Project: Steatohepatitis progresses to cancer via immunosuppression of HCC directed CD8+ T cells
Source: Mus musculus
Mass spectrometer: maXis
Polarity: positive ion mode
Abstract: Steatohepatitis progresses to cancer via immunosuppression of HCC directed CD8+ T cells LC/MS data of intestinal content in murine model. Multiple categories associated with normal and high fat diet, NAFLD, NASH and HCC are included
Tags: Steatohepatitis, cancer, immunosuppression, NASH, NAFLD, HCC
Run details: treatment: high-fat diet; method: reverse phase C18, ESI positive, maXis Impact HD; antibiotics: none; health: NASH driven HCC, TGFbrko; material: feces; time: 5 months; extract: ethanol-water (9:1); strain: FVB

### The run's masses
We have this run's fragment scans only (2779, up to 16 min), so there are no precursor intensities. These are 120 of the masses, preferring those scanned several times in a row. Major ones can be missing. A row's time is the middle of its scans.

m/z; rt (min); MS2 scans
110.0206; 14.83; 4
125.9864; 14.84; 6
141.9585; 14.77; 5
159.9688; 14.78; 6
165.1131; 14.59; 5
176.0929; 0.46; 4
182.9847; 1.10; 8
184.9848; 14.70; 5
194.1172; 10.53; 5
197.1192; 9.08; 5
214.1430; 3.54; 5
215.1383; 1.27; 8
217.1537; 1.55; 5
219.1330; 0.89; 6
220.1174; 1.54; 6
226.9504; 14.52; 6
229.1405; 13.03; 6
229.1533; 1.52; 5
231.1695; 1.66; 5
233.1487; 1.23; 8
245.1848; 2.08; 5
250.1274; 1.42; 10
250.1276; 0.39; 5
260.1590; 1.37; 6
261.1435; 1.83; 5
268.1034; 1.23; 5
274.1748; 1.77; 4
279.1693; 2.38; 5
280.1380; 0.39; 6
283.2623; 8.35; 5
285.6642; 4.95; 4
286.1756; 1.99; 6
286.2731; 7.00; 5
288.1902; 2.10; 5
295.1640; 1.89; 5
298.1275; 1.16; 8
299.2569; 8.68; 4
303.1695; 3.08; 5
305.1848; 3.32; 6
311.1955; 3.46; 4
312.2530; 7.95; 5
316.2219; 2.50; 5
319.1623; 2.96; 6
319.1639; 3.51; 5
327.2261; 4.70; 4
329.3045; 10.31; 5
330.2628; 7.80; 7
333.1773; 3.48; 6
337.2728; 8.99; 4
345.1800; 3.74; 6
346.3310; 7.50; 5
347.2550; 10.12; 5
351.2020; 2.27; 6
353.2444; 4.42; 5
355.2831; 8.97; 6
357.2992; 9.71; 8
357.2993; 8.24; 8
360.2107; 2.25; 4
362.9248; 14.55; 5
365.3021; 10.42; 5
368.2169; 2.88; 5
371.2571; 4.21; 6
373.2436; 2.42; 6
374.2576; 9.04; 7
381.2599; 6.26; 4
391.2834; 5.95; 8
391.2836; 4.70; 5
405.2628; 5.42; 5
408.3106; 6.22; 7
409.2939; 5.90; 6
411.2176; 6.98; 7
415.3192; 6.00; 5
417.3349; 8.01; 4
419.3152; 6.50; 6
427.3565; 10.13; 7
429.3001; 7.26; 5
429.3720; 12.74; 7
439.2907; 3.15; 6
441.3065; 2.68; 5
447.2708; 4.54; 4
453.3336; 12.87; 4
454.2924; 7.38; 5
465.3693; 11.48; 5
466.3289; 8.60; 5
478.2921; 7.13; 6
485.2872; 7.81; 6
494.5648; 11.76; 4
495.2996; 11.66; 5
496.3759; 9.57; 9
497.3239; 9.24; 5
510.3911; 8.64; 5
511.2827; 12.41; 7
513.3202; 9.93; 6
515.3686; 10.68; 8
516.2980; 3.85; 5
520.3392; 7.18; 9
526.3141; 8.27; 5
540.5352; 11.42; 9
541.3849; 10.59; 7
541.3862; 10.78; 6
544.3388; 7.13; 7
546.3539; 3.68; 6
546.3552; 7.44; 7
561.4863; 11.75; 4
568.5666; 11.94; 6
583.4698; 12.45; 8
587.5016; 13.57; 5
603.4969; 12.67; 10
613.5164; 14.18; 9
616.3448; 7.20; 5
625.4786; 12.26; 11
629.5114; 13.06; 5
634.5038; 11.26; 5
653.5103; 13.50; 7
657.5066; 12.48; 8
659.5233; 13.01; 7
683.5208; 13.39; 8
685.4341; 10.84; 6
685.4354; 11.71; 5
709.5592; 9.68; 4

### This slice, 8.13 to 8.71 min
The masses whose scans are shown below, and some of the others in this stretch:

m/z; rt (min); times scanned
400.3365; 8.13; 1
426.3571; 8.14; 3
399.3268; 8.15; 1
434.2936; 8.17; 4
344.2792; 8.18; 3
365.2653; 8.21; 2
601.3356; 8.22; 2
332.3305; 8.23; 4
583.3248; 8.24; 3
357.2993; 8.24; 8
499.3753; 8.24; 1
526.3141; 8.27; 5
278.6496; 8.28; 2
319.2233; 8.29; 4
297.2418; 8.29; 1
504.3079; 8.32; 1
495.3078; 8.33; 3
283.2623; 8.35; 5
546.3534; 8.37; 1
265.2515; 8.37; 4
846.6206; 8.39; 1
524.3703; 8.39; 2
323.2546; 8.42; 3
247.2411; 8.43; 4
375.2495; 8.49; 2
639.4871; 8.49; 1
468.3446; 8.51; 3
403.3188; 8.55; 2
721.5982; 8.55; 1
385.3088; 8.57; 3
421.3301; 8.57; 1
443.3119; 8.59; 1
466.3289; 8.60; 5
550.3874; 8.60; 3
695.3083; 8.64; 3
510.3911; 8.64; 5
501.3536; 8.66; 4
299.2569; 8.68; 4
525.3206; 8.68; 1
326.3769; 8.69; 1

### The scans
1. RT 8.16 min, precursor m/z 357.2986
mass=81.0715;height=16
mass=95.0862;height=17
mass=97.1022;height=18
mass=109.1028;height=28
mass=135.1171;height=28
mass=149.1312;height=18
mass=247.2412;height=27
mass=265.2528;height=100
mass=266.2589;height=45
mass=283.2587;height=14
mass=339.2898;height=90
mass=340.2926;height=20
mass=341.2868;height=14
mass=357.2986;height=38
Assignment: C21H41O4+; most likely C21H40O4 as [M+H]+. No structure assigned. (p = 0.93). Likely class: Glycerolipids.
Fragment ions: 95.0862 C7H11+; 135.1171 C10H15+; 149.1312 C11H17+; 247.2412 C18H31+; 265.2528 C18H33O+; 339.2898 C21H39O3+; 357.2986 precursor

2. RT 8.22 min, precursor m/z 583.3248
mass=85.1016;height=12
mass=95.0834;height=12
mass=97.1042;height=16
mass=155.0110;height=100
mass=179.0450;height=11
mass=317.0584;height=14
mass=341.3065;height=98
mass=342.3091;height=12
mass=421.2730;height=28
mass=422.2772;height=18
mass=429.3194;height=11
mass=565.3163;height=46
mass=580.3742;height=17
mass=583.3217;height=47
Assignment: Probably LPI 18:0, C27H53O12P, as [M+H-H2O]+. A better scan would help confirm this. (p = 0.78).
Fragment ions: 85.1016 C6H13+; 155.0110 C3H8O5P+; 341.3065 C21H41O3+; 421.2730 C21H42O6P+; 429.3194 C24H45O6+; 583.3217 precursor

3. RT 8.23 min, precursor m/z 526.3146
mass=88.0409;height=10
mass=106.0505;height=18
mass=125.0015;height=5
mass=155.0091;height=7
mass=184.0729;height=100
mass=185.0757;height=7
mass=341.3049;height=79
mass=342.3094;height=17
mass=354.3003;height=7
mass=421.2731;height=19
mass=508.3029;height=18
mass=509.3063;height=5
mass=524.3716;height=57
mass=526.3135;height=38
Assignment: Tentatively the lipid LPS 18:0 (C24H48NO9P, [M+H]+). (p = 0.56).
Fragment ions: 106.0505 C3H8NO3+; 155.0091 C3H8O5P+; 184.0729 C5H15NO4P+; 341.3049 C21H41O3+; 354.3003 C21H40NO3+; 421.2731 C21H42O6P+; 508.3029 C24H47NO8P+; 526.3135 precursor

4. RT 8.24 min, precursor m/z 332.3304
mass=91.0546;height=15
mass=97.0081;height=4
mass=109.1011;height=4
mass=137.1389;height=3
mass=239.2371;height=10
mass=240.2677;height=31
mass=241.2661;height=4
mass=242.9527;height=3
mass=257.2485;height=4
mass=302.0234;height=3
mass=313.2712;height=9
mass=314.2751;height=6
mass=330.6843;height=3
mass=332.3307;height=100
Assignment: Tentatively Benzyl-dimethyl-tetradecylammonium, CCCCCCCCCCCCCC[N+](C)(C)Cc1ccccc1 or a related isomer (C23H42N, [M]+). (p = 0.58). Likely class: Benzene and substituted derivatives.
Fragment ions: 91.0546 C7H7+; 109.1011 C8H13+; 240.2677 C16H34N+; 332.3307 precursor

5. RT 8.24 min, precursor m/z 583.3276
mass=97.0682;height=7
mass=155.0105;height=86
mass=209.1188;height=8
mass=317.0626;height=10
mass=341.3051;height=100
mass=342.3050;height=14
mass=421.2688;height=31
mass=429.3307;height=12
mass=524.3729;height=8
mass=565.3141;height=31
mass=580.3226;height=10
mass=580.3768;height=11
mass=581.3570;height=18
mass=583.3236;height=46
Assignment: Ranked ion formulas (unconfirmed): C30H48N4NaO4S+ 0.09.

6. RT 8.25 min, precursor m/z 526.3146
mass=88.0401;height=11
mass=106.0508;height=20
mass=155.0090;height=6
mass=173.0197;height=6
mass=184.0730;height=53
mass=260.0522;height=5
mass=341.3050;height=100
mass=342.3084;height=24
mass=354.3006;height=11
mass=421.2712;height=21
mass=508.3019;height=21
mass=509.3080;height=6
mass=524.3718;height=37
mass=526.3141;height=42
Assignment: Tentatively the lipid LPS 18:0 (C24H48NO9P, [M+H]+). (p = 0.56).
Fragment ions: 88.0401 C3H6NO2+; 173.0197 C3H10O6P+; 184.0730 C5H15NO4P+; 260.0522 C6H15NO8P+; 341.3050 C21H41O3+; 354.3006 C21H40NO3+; 421.2712 C21H42O6P+; 508.3019 C24H47NO8P+; 526.3141 precursor

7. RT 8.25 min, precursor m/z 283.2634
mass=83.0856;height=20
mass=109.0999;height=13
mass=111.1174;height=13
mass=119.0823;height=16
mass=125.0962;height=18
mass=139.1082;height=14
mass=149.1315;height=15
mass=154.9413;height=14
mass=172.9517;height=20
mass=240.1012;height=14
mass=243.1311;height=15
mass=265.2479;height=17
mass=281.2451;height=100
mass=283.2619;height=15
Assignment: The ion is C18H35O2+. A better scan would help confirm this.

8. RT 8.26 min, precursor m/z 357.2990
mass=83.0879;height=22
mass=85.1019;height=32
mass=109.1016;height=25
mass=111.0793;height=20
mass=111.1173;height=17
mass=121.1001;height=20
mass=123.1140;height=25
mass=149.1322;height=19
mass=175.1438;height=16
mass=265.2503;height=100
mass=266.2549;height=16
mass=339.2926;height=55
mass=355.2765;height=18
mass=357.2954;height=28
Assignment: The ion is C21H41O4+.

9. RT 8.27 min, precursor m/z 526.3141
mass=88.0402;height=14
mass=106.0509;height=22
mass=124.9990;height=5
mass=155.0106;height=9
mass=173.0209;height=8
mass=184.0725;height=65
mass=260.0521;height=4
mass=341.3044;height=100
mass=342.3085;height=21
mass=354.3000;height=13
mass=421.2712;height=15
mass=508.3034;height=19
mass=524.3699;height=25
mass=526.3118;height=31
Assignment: Tentatively the lipid LPS 18:0 (C24H48NO9P, [M+H]+). (p = 0.56).
Fragment ions: 124.9990 C2H6O4P+; 155.0106 C3H8O5P+; 173.0209 C3H10O6P+; 184.0725 C5H15NO4P+; 260.0521 C6H15NO8P+; 341.3044 C21H41O3+; 354.3000 C21H40NO3+; 421.2712 C21H42O6P+; 508.3034 C24H47NO8P+; 526.3118 precursor

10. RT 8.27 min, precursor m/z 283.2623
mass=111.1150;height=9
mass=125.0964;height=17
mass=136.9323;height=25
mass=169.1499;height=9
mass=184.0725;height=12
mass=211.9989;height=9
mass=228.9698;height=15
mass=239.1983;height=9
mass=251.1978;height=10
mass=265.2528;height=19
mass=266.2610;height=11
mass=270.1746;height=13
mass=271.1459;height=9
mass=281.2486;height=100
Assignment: The ion is C18H35O2+.

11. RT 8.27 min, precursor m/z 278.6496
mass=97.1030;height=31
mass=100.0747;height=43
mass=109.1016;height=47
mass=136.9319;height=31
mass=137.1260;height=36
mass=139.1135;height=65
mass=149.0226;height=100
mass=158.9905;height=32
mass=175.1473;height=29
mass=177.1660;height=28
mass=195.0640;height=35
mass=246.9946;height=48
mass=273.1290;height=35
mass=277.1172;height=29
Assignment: Likely inorganic or metal-containing ion. A better scan would help confirm this. (p = 0.65)

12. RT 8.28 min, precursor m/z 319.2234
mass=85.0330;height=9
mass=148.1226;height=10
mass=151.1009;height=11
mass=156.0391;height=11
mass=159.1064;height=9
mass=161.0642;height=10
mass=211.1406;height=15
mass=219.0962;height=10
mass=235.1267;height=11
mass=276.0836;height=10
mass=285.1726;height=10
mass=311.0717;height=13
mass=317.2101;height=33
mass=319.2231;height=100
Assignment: Tentative composition C18H32NaO3+. Another ion of the same compound would help confirm this.

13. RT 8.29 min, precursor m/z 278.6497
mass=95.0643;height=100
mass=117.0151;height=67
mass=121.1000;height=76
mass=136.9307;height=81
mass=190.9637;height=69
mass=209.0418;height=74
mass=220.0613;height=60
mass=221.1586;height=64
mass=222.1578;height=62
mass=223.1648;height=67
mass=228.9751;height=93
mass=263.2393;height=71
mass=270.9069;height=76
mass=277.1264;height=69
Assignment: Likely inorganic or metal-containing ion. A better scan would help confirm this. (p = 0.64)

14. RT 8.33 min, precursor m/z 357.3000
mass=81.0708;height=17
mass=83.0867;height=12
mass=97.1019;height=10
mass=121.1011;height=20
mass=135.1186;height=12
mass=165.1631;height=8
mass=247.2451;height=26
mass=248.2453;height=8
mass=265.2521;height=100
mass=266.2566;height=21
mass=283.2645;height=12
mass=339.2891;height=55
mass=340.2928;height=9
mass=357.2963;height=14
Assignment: The ion is C21H41O4+. A better scan would help confirm this. (p = 0.96).
Fragment ions: 97.1019 C7H13+; 121.1011 C9H13+; 165.1631 C12H21+; 265.2521 C18H33O+; 283.2645 C18H35O2+; 339.2891 C21H39O3+; 357.2963 precursor

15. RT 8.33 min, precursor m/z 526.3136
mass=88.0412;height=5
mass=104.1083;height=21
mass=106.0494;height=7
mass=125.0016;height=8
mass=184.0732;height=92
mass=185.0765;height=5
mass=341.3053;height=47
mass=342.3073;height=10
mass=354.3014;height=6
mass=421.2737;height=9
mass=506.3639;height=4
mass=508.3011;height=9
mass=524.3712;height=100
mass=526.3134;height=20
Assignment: The ion is C24H49NO9P+. (p = 1.00). Likely class: Glycerophospholipids.
Fragment ions: 106.0494 C3H8NO3+; 184.0732 C5H15NO4P+; 341.3053 C21H41O3+; 354.3014 C21H40NO3+; 508.3011 C24H47NO8P+; 526.3134 precursor

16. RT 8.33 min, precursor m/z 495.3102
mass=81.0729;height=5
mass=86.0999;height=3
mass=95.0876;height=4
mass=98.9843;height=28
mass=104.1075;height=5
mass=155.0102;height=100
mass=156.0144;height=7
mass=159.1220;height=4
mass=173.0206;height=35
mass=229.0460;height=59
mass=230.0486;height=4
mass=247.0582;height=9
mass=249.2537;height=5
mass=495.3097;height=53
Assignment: Probably LPG O-18:2, C24H47O8P, as [M+H]+. (p = 0.73).
Fragment ions: 98.9843 H4O4P+; 155.0102 C3H8O5P+; 173.0206 C3H10O6P+; 229.0460 C6H14O7P+; 495.3097 precursor

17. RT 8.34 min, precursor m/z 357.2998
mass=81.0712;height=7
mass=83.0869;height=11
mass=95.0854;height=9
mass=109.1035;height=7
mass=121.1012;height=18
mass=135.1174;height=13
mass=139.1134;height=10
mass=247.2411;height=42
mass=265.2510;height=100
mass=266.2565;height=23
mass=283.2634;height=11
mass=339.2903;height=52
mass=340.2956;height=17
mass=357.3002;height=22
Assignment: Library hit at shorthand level: MG 18:1 | C21H40O4 | [M+H]+. (monoacylglycerol).
Fragment ions: 95.0854 C7H11+; 121.1012 C9H13+; 135.1174 C10H15+; 247.2411 C18H31+; 265.2510 C18H33O+; 283.2634 C18H35O2+; 339.2903 C21H39O3+; 357.3002 precursor

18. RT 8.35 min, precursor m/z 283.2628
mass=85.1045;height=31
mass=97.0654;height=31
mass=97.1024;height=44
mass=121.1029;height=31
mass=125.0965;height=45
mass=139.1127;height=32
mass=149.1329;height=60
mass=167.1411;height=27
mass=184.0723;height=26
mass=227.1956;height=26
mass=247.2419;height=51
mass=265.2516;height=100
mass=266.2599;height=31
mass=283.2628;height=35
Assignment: The ion is C18H35O2+. A better scan would help confirm this.

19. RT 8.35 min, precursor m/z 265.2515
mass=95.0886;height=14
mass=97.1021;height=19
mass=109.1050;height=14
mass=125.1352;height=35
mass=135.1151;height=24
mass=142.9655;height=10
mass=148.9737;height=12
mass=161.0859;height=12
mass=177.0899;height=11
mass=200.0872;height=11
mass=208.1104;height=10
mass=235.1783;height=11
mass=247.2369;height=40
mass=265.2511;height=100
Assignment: The ion is C18H33O+. Some main peaks are unassigned, so the spectrum may be mixed.

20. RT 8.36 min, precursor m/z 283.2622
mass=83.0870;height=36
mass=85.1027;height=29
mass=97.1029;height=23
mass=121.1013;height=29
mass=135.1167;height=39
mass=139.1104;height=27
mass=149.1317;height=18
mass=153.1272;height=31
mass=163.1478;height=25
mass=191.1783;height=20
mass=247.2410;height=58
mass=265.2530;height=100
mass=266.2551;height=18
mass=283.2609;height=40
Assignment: The ion is C18H35O2+. (p = 1.00).
Fragment ions: 121.1013 C9H13+; 135.1167 C10H15+; 149.1317 C11H17+; 153.1272 C10H17O+; 247.2410 C18H31+; 265.2530 C18H33O+; 283.2609 precursor

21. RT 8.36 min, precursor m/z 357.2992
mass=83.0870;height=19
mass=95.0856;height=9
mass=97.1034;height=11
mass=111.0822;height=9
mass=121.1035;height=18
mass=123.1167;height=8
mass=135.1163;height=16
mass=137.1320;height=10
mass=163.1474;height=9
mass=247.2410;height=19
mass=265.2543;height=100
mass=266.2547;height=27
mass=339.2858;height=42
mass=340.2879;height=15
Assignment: The ion is C21H41O4+. A better scan would help confirm this.

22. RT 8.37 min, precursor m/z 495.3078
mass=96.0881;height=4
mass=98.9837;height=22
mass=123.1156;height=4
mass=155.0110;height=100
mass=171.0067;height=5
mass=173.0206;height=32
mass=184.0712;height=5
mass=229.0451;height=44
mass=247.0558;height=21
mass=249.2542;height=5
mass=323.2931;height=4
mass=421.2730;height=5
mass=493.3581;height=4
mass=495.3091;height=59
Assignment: Probably LPG O-18:2, C24H47O8P, as [M+H]+. (p = 0.73).
Fragment ions: 98.9837 H4O4P+; 155.0110 C3H8O5P+; 173.0206 C3H10O6P+; 247.0558 C6H16O8P+; 323.2931 C21H39O2+; 421.2730 C21H42O6P+; 495.3091 precursor

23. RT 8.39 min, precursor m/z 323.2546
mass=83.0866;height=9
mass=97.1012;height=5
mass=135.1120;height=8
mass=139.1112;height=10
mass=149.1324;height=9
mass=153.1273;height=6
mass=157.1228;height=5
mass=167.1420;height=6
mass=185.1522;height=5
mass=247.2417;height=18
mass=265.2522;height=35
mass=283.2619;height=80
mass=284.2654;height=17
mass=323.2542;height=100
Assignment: Tentative composition C18H36NaO3+. (p = 0.85).
Fragment ions: 97.1012 C7H13+; 139.1112 C9H15O+; 149.1324 C11H17+; 153.1273 C10H17O+; 157.1228 C9H17O2+; 167.1420 C11H19O+; 185.1522 C11H21O2+; 247.2417 C18H31+; 265.2522 C18H33O+; 283.2619 C18H35O2+; 323.2542 precursor

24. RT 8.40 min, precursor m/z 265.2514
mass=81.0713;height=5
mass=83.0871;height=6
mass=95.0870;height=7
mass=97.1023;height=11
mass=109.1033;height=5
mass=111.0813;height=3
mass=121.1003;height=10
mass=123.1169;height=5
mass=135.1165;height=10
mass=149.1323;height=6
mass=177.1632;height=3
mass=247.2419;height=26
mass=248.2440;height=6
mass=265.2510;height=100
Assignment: C18H33O+; most likely C18H34O2 as [M+H-H2O]+. No structure assigned. A better scan would help confirm this. (p = 0.81).
Fragment ions: 121.1003 C9H13+; 123.1169 C9H15+; 135.1165 C10H15+; 149.1323 C11H17+; 177.1632 C13H21+; 247.2419 C18H31+; 265.2510 precursor

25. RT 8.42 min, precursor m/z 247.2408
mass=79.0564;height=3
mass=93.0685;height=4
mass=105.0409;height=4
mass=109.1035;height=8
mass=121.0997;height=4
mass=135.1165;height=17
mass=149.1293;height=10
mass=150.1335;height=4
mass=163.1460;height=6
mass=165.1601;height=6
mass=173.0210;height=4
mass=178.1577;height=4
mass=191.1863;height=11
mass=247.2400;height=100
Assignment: Elutes with scan 24, and the two masses fit one molecule, C18H34O2, as [M+H-H2O]+ there and [M+H-2H2O]+ here. So this ion is probably C18H31+.

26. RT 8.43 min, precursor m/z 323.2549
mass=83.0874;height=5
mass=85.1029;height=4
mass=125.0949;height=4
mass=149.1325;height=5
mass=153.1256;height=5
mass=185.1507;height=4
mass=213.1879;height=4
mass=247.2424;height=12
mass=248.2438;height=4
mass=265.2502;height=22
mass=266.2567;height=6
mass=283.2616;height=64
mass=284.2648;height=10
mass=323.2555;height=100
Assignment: Tentative composition C18H36NaO3+. (p = 0.85).
Fragment ions: 125.0949 C8H13O+; 149.1325 C11H17+; 153.1256 C8H18NaO+; 247.2424 C18H31+; 265.2502 C16H34NaO+; 283.2616 C18H35O2+; 323.2555 precursor

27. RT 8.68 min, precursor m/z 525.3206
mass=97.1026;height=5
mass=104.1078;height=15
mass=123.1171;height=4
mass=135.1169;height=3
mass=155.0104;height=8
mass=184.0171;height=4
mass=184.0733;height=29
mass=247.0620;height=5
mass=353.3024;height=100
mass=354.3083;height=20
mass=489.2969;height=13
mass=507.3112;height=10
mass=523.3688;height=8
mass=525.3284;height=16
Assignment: Precursor loses H2O to 507.3112. Fragments with one fitting formula: 104.1078 C5H14NO+. Often a marker: 104.1078 (choline); isomers are possible.

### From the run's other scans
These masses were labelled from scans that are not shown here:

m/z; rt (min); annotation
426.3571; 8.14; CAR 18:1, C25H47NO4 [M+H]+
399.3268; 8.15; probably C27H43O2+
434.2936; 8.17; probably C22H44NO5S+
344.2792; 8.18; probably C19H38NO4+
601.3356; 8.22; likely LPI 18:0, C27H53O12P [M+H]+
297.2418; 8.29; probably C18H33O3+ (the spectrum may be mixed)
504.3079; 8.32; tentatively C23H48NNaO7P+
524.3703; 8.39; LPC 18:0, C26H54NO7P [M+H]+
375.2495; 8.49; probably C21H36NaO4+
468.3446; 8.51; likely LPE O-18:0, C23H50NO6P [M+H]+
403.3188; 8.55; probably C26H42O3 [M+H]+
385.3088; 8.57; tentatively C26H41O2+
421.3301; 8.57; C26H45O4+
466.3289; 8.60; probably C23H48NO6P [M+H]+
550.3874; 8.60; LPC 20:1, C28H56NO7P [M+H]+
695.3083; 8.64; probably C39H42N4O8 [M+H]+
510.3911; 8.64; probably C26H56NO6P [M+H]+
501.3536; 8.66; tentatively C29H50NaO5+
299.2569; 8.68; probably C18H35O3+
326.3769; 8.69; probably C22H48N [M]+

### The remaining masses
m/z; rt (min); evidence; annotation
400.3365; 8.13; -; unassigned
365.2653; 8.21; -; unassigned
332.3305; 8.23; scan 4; tentatively Benzyl-dimethyl-tetradecylammonium or an isomer, C23H42N [M]+, usually a lab contaminant
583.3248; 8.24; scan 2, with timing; probably [M+H-H2O]+ of the molecule that gives 601.3356 (likely LPI 18:0)
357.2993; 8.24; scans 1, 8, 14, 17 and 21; putatively MG 18:1, C21H40O4 [M+H]+
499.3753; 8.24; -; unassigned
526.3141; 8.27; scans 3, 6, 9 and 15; tentatively LPS 18:0, C24H48NO9P [M+H]+
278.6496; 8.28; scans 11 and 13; probably an inorganic or metal-containing ion
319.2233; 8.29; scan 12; tentatively C18H32NaO3+
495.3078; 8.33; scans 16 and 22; likely LPG O-18:2, C24H47O8P [M+H]+
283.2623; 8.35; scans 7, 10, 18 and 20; probably C18H35O2+
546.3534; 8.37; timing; probably [M+Na]+ of the molecule that gives 524.3703 (LPC 18:0)
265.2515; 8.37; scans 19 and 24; probably C18H34O2 [M+H-H2O]+
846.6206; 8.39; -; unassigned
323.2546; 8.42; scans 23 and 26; tentatively C18H36NaO3+
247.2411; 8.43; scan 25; probably C18H31+
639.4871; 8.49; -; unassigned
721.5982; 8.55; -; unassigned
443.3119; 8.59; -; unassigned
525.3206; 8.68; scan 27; unassigned

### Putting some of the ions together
- At 8.22 min, 2 masses probably come from one molecule, likely LPI 18:0 (C27H53O12P): 601.3356 [M+H]+ and 583.3248 [M+H-H2O]+.
- At 8.39 min, 2 masses probably come from one molecule, LPC 18:0 (C26H54NO7P): 524.3703 [M+H]+ and 546.3534 [M+Na]+.